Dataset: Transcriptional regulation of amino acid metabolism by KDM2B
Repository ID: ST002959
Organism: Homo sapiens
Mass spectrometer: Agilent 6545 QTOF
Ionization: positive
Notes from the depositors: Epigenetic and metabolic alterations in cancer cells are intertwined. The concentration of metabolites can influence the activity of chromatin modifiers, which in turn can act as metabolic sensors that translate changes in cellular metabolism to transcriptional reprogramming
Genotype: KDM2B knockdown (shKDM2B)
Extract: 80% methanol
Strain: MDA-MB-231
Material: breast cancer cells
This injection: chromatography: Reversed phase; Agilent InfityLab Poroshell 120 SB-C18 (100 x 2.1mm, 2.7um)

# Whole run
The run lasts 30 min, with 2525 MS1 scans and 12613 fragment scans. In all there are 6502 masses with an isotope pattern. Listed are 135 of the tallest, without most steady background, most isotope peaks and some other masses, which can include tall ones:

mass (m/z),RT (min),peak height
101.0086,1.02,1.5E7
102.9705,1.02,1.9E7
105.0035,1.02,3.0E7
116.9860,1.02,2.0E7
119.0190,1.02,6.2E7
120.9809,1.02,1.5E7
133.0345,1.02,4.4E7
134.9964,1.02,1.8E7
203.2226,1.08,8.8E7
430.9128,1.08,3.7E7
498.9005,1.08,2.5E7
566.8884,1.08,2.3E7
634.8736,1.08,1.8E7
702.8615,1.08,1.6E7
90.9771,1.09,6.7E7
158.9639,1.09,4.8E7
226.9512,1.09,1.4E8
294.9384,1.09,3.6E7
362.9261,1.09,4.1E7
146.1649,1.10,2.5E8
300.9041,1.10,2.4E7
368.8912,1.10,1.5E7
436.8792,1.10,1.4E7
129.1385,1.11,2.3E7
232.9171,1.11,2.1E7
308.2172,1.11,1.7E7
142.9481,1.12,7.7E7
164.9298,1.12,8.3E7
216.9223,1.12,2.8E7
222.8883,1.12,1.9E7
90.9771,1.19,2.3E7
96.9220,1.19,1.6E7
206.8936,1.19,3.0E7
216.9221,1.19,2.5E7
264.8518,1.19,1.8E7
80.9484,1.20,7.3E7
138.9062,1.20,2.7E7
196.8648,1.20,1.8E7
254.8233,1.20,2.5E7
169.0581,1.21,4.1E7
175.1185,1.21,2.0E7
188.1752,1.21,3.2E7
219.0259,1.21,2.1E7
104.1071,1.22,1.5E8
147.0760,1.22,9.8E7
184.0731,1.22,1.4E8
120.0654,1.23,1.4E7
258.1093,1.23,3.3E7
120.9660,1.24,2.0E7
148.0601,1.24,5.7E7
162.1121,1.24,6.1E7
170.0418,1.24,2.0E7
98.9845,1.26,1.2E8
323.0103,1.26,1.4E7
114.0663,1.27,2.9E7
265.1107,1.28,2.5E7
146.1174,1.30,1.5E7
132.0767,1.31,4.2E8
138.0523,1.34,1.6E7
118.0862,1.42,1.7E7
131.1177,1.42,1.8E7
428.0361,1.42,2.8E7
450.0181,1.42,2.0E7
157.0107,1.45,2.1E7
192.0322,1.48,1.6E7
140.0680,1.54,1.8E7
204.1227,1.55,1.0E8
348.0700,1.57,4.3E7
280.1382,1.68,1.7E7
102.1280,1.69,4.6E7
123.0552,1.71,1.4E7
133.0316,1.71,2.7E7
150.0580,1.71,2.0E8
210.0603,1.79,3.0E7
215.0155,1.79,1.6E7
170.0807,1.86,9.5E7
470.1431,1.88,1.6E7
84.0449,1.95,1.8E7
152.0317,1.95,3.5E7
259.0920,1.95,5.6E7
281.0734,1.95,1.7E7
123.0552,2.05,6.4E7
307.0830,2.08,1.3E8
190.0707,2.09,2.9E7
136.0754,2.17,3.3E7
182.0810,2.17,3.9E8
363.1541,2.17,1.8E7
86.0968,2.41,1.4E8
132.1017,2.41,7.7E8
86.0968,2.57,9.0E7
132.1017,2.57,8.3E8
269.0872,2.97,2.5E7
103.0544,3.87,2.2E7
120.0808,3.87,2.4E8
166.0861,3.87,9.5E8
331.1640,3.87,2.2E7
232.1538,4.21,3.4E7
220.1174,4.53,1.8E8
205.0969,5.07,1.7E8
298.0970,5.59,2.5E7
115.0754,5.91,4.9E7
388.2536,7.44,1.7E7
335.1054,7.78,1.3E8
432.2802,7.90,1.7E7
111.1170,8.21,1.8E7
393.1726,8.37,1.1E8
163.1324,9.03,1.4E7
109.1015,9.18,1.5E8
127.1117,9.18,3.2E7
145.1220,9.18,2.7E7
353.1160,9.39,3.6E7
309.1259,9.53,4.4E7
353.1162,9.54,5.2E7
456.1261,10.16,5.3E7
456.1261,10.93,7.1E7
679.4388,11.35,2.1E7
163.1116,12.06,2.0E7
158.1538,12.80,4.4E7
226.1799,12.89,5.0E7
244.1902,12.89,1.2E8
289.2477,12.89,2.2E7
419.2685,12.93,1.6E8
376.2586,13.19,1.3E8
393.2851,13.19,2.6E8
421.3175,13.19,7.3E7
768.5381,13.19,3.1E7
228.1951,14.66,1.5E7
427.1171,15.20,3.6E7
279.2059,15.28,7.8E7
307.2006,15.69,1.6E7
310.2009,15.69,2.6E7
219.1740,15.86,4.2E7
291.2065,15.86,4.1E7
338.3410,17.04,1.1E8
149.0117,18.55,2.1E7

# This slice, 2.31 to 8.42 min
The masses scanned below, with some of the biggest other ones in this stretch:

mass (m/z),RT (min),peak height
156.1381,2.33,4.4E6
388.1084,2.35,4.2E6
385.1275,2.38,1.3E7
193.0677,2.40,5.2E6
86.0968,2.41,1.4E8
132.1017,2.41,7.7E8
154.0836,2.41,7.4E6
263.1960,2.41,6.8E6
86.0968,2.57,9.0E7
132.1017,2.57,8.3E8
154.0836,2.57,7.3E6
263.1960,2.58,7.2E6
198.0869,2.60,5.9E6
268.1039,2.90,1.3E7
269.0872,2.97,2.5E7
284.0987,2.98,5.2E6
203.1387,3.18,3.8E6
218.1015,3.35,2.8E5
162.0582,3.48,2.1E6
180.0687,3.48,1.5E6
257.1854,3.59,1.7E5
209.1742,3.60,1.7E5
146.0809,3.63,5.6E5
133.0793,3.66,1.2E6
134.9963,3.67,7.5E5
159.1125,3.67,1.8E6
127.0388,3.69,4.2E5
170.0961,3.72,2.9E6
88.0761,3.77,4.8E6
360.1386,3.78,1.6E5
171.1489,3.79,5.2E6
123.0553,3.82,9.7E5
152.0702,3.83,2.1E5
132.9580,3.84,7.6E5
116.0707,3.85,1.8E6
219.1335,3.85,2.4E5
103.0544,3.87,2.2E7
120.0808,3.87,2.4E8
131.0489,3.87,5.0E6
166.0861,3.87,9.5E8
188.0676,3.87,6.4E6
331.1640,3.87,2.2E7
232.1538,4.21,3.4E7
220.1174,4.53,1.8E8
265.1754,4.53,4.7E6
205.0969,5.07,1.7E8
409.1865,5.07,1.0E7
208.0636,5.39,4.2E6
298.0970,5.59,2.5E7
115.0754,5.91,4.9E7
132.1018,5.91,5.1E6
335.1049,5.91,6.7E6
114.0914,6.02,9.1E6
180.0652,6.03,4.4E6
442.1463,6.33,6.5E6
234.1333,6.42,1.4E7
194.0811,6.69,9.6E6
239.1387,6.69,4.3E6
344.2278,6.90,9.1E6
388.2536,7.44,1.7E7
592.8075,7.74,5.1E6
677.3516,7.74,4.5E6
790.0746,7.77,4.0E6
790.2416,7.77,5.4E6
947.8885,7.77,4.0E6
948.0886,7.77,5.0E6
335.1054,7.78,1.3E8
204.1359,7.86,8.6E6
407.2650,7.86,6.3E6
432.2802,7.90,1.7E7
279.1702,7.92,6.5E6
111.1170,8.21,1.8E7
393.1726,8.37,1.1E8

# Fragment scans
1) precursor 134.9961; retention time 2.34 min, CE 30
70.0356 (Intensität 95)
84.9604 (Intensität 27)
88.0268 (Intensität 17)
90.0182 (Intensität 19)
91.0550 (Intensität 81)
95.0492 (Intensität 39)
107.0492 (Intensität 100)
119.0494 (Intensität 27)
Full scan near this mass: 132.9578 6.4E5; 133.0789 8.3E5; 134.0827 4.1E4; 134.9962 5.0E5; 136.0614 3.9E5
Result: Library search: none. Formula: undetermined.

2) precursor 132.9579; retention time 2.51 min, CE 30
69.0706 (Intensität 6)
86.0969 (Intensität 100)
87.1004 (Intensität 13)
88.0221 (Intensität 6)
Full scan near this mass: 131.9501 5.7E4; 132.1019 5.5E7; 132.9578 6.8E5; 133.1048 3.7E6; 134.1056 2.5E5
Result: Likely inorganic or metal-containing ion. A better scan would help confirm this. (p = 0.78) The spectrum may be mixed.

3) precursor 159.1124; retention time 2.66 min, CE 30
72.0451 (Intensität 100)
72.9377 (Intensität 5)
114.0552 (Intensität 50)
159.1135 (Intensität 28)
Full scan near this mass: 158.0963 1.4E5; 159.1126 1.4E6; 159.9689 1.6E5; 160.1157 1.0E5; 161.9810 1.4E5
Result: [M+H]+ of C7H14N2O2; a weak lead is N,N-dimethylmorpholine-4-carboxamide, CN(C)C(=O)N1CCOCC1 or something close to it. (p = 0.51).
Candidates for C7H14N2O2 [M+H]+, with the chance of each: 0.40 N,N-dimethylmorpholine-4-carboxamide, CN(C)C(=O)N1CCOCC1 | 0.60 other
Fragment ions: 159.1135 C7H15N2O2+ precursor | 114.0552 C5H8NO2+ (loss of C2H7N) | 72.0451 C3H6NO+ (loss of C4H9NO)

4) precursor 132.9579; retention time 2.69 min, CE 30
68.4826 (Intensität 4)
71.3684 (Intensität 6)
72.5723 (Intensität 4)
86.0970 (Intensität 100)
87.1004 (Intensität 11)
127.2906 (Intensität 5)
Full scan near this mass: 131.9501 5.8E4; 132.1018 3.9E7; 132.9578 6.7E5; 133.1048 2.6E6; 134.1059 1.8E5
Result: Likely inorganic or metal-containing ion. A better scan would help confirm this. (p = 0.78) The spectrum may be mixed.

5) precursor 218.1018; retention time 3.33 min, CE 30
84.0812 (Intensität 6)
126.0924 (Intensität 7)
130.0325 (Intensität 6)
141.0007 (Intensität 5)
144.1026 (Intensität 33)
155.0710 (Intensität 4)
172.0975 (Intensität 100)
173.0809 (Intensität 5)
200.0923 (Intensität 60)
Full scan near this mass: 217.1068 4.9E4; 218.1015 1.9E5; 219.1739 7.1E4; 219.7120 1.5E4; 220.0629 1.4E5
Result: Ion C9H16NO5+, likely [M+H]+ of C9H15NO5; structure open. (p = 0.98).
Fragment ions: 200.0923 C9H14NO4+ (loss of H2O) | 173.0809 C8H13O4+ (loss of CH3NO) | 172.0975 C8H14NO3+ (loss of CH2O2) | 155.0710 C8H11O3+ (loss of CH5NO2) | 144.1026 C7H14NO2+ (loss of C2H2O3) | 126.0924 C7H12NO+ (loss of C2H4O4) | 84.0812 C5H10N+

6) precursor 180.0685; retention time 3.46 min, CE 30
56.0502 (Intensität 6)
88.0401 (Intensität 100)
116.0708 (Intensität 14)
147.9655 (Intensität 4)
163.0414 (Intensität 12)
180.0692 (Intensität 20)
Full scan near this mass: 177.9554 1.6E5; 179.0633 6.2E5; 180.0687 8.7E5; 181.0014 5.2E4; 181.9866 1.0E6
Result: Ion C6H14NO3S+, likely [M+H]+ of C6H13NO3S; structure open. (p = 0.99). Class: Carboxylic acids and derivatives.
Fragment ions: 180.0692 C6H14NO3S+ precursor | 116.0708 C5H10NO2+ (loss of CH4OS) | 88.0401 C3H6NO2+ (loss of C3H8OS) | 56.0502 C3H6N+

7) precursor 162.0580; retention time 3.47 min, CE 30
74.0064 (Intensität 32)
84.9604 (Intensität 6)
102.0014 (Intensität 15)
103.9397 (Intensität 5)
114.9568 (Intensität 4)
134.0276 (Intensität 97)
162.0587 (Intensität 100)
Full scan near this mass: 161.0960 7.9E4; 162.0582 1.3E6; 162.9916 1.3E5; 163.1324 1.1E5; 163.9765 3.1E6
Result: The ion is C6H12NO2S+. This ion alone may not settle the call. (p = 0.98).
Fragment ions: 162.0587 C6H12NO2S+ precursor | 134.0276 C4H8NO2S+ (loss of C2H4) | 102.0014 C3H4NOS+ (loss of C3H8O) | 74.0064 C2H4NS+ (loss of C4H8O2)

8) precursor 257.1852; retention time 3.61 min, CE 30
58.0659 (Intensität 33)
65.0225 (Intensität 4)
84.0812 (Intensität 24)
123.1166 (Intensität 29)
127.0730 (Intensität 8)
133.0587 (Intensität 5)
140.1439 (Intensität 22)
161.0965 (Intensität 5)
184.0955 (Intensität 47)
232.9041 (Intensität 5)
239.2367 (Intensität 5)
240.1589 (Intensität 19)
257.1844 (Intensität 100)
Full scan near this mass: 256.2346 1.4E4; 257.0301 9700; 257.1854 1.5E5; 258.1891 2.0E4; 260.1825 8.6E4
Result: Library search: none. Formula: undetermined. Fragments with one fitting formula: 140.1439 C9H18N+, 84.0812 C5H10N+.

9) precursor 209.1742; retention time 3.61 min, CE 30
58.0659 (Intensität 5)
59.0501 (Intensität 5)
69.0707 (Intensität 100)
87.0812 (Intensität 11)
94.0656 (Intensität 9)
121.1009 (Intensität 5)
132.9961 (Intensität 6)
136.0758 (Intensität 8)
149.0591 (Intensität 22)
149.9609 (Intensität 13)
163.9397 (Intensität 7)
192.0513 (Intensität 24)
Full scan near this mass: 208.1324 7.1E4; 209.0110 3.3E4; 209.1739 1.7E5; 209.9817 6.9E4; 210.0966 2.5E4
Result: Ion formula probably C10H25O4+. (p = 0.71).
Fragment ions: 121.1009 C9H13+ | 87.0812 C5H11O+ | 69.0707 C5H9+ | 59.0501 C3H7O+

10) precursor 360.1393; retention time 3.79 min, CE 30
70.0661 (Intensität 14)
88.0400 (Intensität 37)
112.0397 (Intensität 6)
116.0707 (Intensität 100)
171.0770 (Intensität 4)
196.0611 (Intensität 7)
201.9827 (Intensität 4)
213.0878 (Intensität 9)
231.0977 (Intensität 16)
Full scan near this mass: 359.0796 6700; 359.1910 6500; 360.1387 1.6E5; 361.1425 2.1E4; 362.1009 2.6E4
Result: Ion C14H22N3O8+, likely [M+H]+ of C14H21N3O8; structure open. (p = 1.00).
Candidates for C14H21N3O8 [M+H]+, with the chance of each: 0.07 Glu-Asp-Pro, NC(CCC(=O)O)C(=O)NC(CC(=O)O)C(=O)N1CCCC1C(=O)O | 0.06 CC(=O)NC(CO)C(=O)NC(CC(=O)O)C(=O)N1CCCC1C(=O)O (in silico) | 0.87 other
Fragment ions: 231.0977 C9H15N2O5+ | 213.0878 C9H13N2O4+ | 196.0611 C9H10NO4+ | 171.0770 C7H11N2O3+ | 116.0707 C5H10NO2+ | 112.0397 C5H6NO2+ | 88.0400 C3H6NO2+ | 70.0661 C4H8N+

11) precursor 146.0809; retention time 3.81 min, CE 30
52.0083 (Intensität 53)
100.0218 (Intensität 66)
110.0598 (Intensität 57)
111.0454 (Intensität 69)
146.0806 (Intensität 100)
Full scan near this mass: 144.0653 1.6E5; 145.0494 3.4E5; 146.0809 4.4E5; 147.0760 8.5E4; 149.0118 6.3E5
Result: Ion formula probably C6H12NO3+. (p = 0.85).
Fragment ions: 146.0806 C6H12NO3+ precursor | 111.0454 C6H7O2+ (loss of H2O + NH3) | 110.0598 C6H8NO+ (loss of 2 H2O)

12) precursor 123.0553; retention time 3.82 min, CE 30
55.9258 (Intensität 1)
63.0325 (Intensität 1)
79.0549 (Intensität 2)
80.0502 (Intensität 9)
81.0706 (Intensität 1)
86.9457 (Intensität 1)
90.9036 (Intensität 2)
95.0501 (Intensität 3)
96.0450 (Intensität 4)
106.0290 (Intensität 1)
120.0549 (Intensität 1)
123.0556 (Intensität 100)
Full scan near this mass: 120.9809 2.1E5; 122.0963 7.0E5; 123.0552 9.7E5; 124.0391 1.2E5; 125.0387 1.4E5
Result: Likely Nicotinamide, NC(=O)c1cccnc1 or a close isomer (C6H6N2O, [M+H]+). (p = 0.72). Class: Pyridines and derivatives.
Candidates for C6H6N2O [M+H]+, with the chance of each: 0.43 Nicotinamide, NC(=O)c1cccnc1 | 0.05 Isonicotinamide, NC(=O)c1ccncc1 | 0.52 other
Fragment ions: 123.0556 C6H7N2O+ precursor | 106.0290 C6H4NO+ (loss of NH3) | 96.0450 C5H6NO+ (loss of HCN) | 80.0502 C5H6N+ (loss of HNCO)

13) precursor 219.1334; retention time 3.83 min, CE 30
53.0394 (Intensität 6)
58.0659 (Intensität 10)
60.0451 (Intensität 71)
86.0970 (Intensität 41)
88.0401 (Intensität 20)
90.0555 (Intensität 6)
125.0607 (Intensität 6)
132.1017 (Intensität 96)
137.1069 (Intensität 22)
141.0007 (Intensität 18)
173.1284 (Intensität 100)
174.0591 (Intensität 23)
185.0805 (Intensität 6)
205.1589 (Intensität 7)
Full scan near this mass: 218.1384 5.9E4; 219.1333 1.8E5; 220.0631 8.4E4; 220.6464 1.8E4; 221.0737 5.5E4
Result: [M+H]+ of C9H18N2O4; a weak lead is Serylleucine, CC(C)CC(NC(=O)C(N)CO)C(=O)O or something close to it. (p = 0.61). Class: Carboxylic acids and derivatives.
Fragment ions: 173.1284 C8H17N2O2+ (loss of CH2O2) | 137.1069 C8H13N2+ | 132.1017 C6H14NO2+ (loss of C3H5NO2) | 125.0607 C7H9O2+ | 90.0555 C3H8NO2+ | 88.0401 C3H6NO2+ | 86.0970 C5H12N+ | 60.0451 C2H6NO+ | 58.0659 C3H8N+ | 53.0394 C4H5+

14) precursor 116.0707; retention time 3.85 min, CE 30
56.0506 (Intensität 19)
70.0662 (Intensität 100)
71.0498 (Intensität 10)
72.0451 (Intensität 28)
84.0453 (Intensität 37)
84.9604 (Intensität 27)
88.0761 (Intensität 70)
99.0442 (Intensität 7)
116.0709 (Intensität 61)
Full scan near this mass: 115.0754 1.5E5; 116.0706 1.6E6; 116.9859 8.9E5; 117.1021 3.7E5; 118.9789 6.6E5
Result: Ion C5H10NO2+, likely [M+H]+ of C5H9NO2; structure open. (p = 0.77).
Fragment ions: 116.0709 C5H10NO2+ precursor | 99.0442 C5H7O2+ (loss of NH3) | 88.0761 C4H10NO+ (loss of CO) | 84.0453 C4H6NO+ (loss of CH4O) | 72.0451 C3H6NO+ (loss of C2H4O) | 71.0498 C4H7O+ (loss of CH3NO) | 70.0662 C4H8N+ (loss of CH2O2) | 56.0506 C3H6N+ (loss of C2H4O2)

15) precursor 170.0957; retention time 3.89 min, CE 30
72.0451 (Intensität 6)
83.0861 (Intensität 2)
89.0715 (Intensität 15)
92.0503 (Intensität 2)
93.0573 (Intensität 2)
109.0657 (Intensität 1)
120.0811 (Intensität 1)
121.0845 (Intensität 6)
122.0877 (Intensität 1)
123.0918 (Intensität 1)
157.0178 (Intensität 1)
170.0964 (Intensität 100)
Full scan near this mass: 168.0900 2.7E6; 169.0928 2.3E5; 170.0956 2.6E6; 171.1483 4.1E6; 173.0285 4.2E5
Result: Ion formula probably C12H12N+.

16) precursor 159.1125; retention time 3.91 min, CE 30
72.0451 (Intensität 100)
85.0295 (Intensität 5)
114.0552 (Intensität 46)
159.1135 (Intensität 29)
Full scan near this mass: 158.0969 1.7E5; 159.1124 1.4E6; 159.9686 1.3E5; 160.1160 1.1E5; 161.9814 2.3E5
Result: [M+H]+ of C7H14N2O2; a weak lead is N,N-dimethylmorpholine-4-carboxamide, CN(C)C(=O)N1CCOCC1 or something close to it. (p = 0.51).
Candidates for C7H14N2O2 [M+H]+, with the chance of each: 0.40 N,N-dimethylmorpholine-4-carboxamide, CN(C)C(=O)N1CCOCC1 | 0.60 other
Fragment ions: 159.1135 C7H15N2O2+ precursor | 114.0552 C5H8NO2+ (loss of C2H7N) | 85.0295 C4H5O2+ (loss of C3H10N2) | 72.0451 C3H6NO+ (loss of C4H9NO)

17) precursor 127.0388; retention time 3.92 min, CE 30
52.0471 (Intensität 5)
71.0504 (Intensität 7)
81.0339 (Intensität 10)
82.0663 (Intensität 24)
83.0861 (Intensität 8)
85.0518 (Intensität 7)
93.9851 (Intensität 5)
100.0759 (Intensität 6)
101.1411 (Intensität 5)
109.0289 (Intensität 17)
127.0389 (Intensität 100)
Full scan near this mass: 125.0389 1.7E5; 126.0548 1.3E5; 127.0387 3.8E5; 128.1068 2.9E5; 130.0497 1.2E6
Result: Ion formula probably C6H7O3+.

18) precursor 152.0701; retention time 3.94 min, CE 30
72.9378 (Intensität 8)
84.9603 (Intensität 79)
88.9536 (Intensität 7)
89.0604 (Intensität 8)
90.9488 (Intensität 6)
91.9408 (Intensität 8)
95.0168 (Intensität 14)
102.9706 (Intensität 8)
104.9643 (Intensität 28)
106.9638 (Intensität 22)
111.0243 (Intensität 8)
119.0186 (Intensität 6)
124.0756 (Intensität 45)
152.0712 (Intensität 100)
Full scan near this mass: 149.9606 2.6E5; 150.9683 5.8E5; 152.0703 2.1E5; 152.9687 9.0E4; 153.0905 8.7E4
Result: Ion C8H10NO2+, likely [M+H]+ of C8H9NO2; structure open.

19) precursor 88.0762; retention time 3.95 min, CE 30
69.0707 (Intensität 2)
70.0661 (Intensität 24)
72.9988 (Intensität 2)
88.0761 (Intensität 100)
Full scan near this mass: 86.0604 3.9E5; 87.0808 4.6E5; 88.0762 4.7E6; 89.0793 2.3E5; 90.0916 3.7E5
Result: The ion is C4H10NO+. (p = 0.92).
Candidates, with the chance of each: 0.28 Diethanolamine, OCCNCCO as [M+H-H2O]+ | 0.05 1,2-dimethylaziridin-2-ol, CN1CC1(C)O as [M+H]+ | 0.04 2-(1-Aziridinyl)ethanol, OCCN1CC1 as [M+H]+ | 0.63 other
Fragment ions: 88.0761 C4H10NO+ precursor | 70.0661 C4H8N+ (loss of H2O)

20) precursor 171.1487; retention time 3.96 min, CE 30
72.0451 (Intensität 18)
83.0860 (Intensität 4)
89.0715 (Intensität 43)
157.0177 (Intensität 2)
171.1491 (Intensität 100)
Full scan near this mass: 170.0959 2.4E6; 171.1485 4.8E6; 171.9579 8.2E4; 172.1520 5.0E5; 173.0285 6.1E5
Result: Tentatively 3-Cyclohexyl-1,1-dimethylurea, CN(C)C(=O)NC1CCCCC1 (C9H18N2O, [M+H]+). (p = 0.66).
Candidates for C9H18N2O [M+H]+, with the chance of each: 0.66 3-Cyclohexyl-1,1-dimethylurea, CN(C)C(=O)NC1CCCCC1 | 0.34 other
Fragment ions: 171.1491 C9H19N2O+ precursor | 89.0715 C3H9N2O+ (loss of C6H10) | 83.0860 C6H11+ (loss of C3H8N2O) | 72.0451 C3H6NO+ (loss of C6H13N)

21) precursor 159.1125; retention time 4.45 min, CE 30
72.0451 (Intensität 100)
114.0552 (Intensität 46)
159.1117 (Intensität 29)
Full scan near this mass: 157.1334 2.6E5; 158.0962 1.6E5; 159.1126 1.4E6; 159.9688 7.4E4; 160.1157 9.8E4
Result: [M+H]+ of C7H14N2O2; a weak lead is N,N-dimethylmorpholine-4-carboxamide, CN(C)C(=O)N1CCOCC1 or something close to it. (p = 0.51).
Candidates for C7H14N2O2 [M+H]+, with the chance of each: 0.40 N,N-dimethylmorpholine-4-carboxamide, CN(C)C(=O)N1CCOCC1 | 0.60 other
Fragment ions: 159.1117 C7H15N2O2+ precursor | 114.0552 C5H8NO2+ (loss of C2H7N) | 72.0451 C3H6NO+ (loss of C4H9NO)

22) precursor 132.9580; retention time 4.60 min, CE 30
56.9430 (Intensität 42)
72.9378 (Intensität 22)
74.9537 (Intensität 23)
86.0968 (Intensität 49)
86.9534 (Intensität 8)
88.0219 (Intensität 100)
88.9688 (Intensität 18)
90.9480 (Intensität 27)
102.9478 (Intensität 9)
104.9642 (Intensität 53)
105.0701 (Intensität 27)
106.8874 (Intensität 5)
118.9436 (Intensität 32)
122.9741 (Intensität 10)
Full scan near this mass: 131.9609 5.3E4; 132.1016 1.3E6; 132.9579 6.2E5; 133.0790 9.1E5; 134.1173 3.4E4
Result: Likely inorganic or metal-containing ion. (p = 0.80) The spectrum may be mixed.

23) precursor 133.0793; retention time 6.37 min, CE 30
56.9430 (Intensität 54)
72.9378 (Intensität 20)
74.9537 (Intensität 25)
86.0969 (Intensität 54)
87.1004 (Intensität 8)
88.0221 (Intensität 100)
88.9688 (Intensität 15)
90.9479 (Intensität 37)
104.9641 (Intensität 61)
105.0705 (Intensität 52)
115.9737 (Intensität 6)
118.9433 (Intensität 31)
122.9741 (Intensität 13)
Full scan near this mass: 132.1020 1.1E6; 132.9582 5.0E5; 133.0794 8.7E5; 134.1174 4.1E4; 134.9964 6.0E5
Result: Ion formula probably C5H13N2S+. Some main peaks are unassigned, so the spectrum may be mixed.

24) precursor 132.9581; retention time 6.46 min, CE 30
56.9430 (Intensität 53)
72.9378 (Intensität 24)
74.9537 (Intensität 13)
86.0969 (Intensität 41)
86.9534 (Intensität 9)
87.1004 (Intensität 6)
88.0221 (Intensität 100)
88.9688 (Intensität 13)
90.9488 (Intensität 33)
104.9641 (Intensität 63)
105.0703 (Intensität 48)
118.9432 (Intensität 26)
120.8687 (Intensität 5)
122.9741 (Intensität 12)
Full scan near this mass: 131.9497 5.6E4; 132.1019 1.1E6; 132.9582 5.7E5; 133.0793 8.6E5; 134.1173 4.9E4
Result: Likely inorganic or metal-containing ion. (p = 0.80) The spectrum may be mixed.

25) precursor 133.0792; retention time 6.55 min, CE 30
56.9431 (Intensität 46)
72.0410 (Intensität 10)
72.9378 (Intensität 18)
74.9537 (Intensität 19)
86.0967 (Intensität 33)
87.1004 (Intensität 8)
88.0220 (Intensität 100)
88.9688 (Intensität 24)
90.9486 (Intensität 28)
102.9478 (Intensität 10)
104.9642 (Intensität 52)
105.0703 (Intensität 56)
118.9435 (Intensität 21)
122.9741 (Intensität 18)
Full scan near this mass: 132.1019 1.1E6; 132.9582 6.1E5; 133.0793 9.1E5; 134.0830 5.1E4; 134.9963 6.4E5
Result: Ion formula probably C5H13N2S+. Some main peaks are unassigned, so the spectrum may be mixed.

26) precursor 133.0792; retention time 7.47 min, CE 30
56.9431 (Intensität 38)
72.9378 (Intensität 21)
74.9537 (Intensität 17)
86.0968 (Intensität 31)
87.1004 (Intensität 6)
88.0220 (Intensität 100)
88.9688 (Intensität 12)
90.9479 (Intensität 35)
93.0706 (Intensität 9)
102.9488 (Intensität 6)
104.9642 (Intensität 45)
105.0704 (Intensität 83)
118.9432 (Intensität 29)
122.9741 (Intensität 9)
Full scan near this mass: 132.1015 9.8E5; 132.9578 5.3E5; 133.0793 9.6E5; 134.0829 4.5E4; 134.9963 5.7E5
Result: Ion formula probably C5H13N2S+. Some main peaks are unassigned, so the spectrum may be mixed.

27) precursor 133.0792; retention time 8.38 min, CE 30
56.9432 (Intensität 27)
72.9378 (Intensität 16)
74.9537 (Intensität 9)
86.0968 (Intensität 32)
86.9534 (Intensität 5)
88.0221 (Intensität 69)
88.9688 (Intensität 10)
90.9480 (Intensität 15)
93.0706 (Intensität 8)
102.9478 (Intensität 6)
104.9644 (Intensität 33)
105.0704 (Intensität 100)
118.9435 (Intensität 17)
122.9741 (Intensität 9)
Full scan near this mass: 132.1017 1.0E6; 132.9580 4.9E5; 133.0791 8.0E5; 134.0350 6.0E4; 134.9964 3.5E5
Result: Ion formula probably C5H13N2S+. Some main peaks are unassigned, so the spectrum may be mixed.

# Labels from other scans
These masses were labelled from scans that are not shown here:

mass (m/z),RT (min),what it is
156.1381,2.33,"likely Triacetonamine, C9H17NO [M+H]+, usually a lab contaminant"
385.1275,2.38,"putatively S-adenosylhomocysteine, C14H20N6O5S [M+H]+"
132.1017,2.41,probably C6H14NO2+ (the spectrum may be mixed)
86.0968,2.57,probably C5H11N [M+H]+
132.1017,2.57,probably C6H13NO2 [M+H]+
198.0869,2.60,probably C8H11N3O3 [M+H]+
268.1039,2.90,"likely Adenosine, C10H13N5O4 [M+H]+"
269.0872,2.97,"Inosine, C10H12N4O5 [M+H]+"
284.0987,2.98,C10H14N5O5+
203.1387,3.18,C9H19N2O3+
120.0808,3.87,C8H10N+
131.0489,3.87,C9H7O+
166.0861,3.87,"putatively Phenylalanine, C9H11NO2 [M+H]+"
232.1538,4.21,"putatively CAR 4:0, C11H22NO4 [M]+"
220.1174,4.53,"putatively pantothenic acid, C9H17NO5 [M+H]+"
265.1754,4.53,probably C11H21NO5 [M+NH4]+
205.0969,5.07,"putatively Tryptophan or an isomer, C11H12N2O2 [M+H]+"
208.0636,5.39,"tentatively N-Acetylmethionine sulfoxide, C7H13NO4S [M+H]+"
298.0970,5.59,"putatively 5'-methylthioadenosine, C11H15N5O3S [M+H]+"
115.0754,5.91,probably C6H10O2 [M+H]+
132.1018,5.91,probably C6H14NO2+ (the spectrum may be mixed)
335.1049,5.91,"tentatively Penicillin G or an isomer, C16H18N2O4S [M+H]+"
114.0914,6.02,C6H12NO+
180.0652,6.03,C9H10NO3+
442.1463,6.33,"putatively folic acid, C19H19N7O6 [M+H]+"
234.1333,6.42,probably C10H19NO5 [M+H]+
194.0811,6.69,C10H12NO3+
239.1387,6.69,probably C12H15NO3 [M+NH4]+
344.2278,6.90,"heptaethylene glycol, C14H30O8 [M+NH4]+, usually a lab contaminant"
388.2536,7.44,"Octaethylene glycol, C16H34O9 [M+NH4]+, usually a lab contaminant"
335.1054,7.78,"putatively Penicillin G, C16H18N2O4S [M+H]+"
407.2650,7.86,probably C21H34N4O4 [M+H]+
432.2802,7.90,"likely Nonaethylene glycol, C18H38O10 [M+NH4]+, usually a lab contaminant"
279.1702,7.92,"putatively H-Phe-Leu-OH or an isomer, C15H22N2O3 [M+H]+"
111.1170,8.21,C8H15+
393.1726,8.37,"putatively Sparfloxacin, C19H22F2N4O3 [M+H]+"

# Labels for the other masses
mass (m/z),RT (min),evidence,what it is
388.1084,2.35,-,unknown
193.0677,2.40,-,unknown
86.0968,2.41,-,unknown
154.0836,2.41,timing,probably [M+Na]+ of the molecule that gives 132.1017 (C6H13NO2)
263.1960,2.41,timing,probably [2M+H]+ of the molecule that gives 132.1017 (C6H13NO2)
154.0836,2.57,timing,probably [M+Na]+ of the molecule that gives 132.1017 (C6H13NO2)
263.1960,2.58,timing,probably [2M+H]+ of the molecule that gives 132.1017 (C6H13NO2)
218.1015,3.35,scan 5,probably C9H15NO5 [M+H]+
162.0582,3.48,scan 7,probably C6H12NO2S+
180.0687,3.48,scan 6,probably C6H13NO3S [M+H]+
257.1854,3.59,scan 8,unknown
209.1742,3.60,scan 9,tentatively C10H25O4+
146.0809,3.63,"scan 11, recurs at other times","tentatively C6H12NO3+ (perhaps background, or a peak's tail)"
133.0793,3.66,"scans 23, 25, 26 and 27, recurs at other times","tentatively C5H13N2S+ (the spectrum may be mixed) (perhaps background, or a peak's tail)"
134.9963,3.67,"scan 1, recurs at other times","unknown (perhaps background, or a peak's tail)"
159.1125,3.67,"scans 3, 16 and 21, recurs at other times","tentatively N,N-dimethylmorpholine-4-carboxamide or an isomer, C7H14N2O2 [M+H]+ (perhaps background, or a peak's tail)"
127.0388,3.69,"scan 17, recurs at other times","tentatively C6H7O3+ (perhaps background, or a peak's tail)"
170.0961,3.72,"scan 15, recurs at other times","tentatively C12H12N+ (perhaps background, or a peak's tail)"
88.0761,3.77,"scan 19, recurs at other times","C4H10NO+ (perhaps background, or a peak's tail)"
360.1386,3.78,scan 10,probably C14H21N3O8 [M+H]+
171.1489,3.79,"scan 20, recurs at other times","tentatively 3-Cyclohexyl-1,1-dimethylurea, C9H18N2O [M+H]+ (perhaps background, or a peak's tail)"
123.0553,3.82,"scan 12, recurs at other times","likely Nicotinamide or an isomer, C6H6N2O [M+H]+ (perhaps background, or a peak's tail)"
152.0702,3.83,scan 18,probably C8H9NO2 [M+H]+
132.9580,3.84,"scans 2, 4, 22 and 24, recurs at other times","probably an inorganic or metal-containing ion (perhaps background, or a peak's tail)"
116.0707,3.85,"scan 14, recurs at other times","probably C5H9NO2 [M+H]+ (perhaps background, or a peak's tail)"
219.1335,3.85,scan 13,"tentatively Serylleucine or an isomer, C9H18N2O4 [M+H]+"
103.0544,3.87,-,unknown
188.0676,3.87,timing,probably [M+Na]+ of the molecule that gives 166.0861 (putatively Phenylalanine)
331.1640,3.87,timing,probably [2M+H]+ of the molecule that gives 166.0861 (putatively Phenylalanine)
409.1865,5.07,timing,probably [2M+H]+ of the molecule that gives 205.0969 (putatively Tryptophan or an isomer)
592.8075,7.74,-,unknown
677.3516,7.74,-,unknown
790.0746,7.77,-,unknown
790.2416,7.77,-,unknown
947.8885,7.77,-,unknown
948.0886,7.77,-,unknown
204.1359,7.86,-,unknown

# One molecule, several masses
- At 2.41 min, 3 masses probably come from one molecule, C6H13NO2: 132.1017 [M+H]+, 154.0836 [M+Na]+ and 263.1960 [2M+H]+.
- At 2.57 min, 3 masses probably come from one molecule, C6H13NO2: 132.1017 [M+H]+, 154.0836 [M+Na]+ and 263.1960 [2M+H]+.
- At 3.87 min, 3 masses probably come from one molecule, putatively Phenylalanine (C9H11NO2): 166.0861 [M+H]+, 188.0676 [M+Na]+ and 331.1640 [2M+H]+.
- At 5.07 min, 2 masses probably come from one molecule, putatively Tryptophan or an isomer (C11H12N2O2): 205.0969 [M+H]+ and 409.1865 [2M+H]+.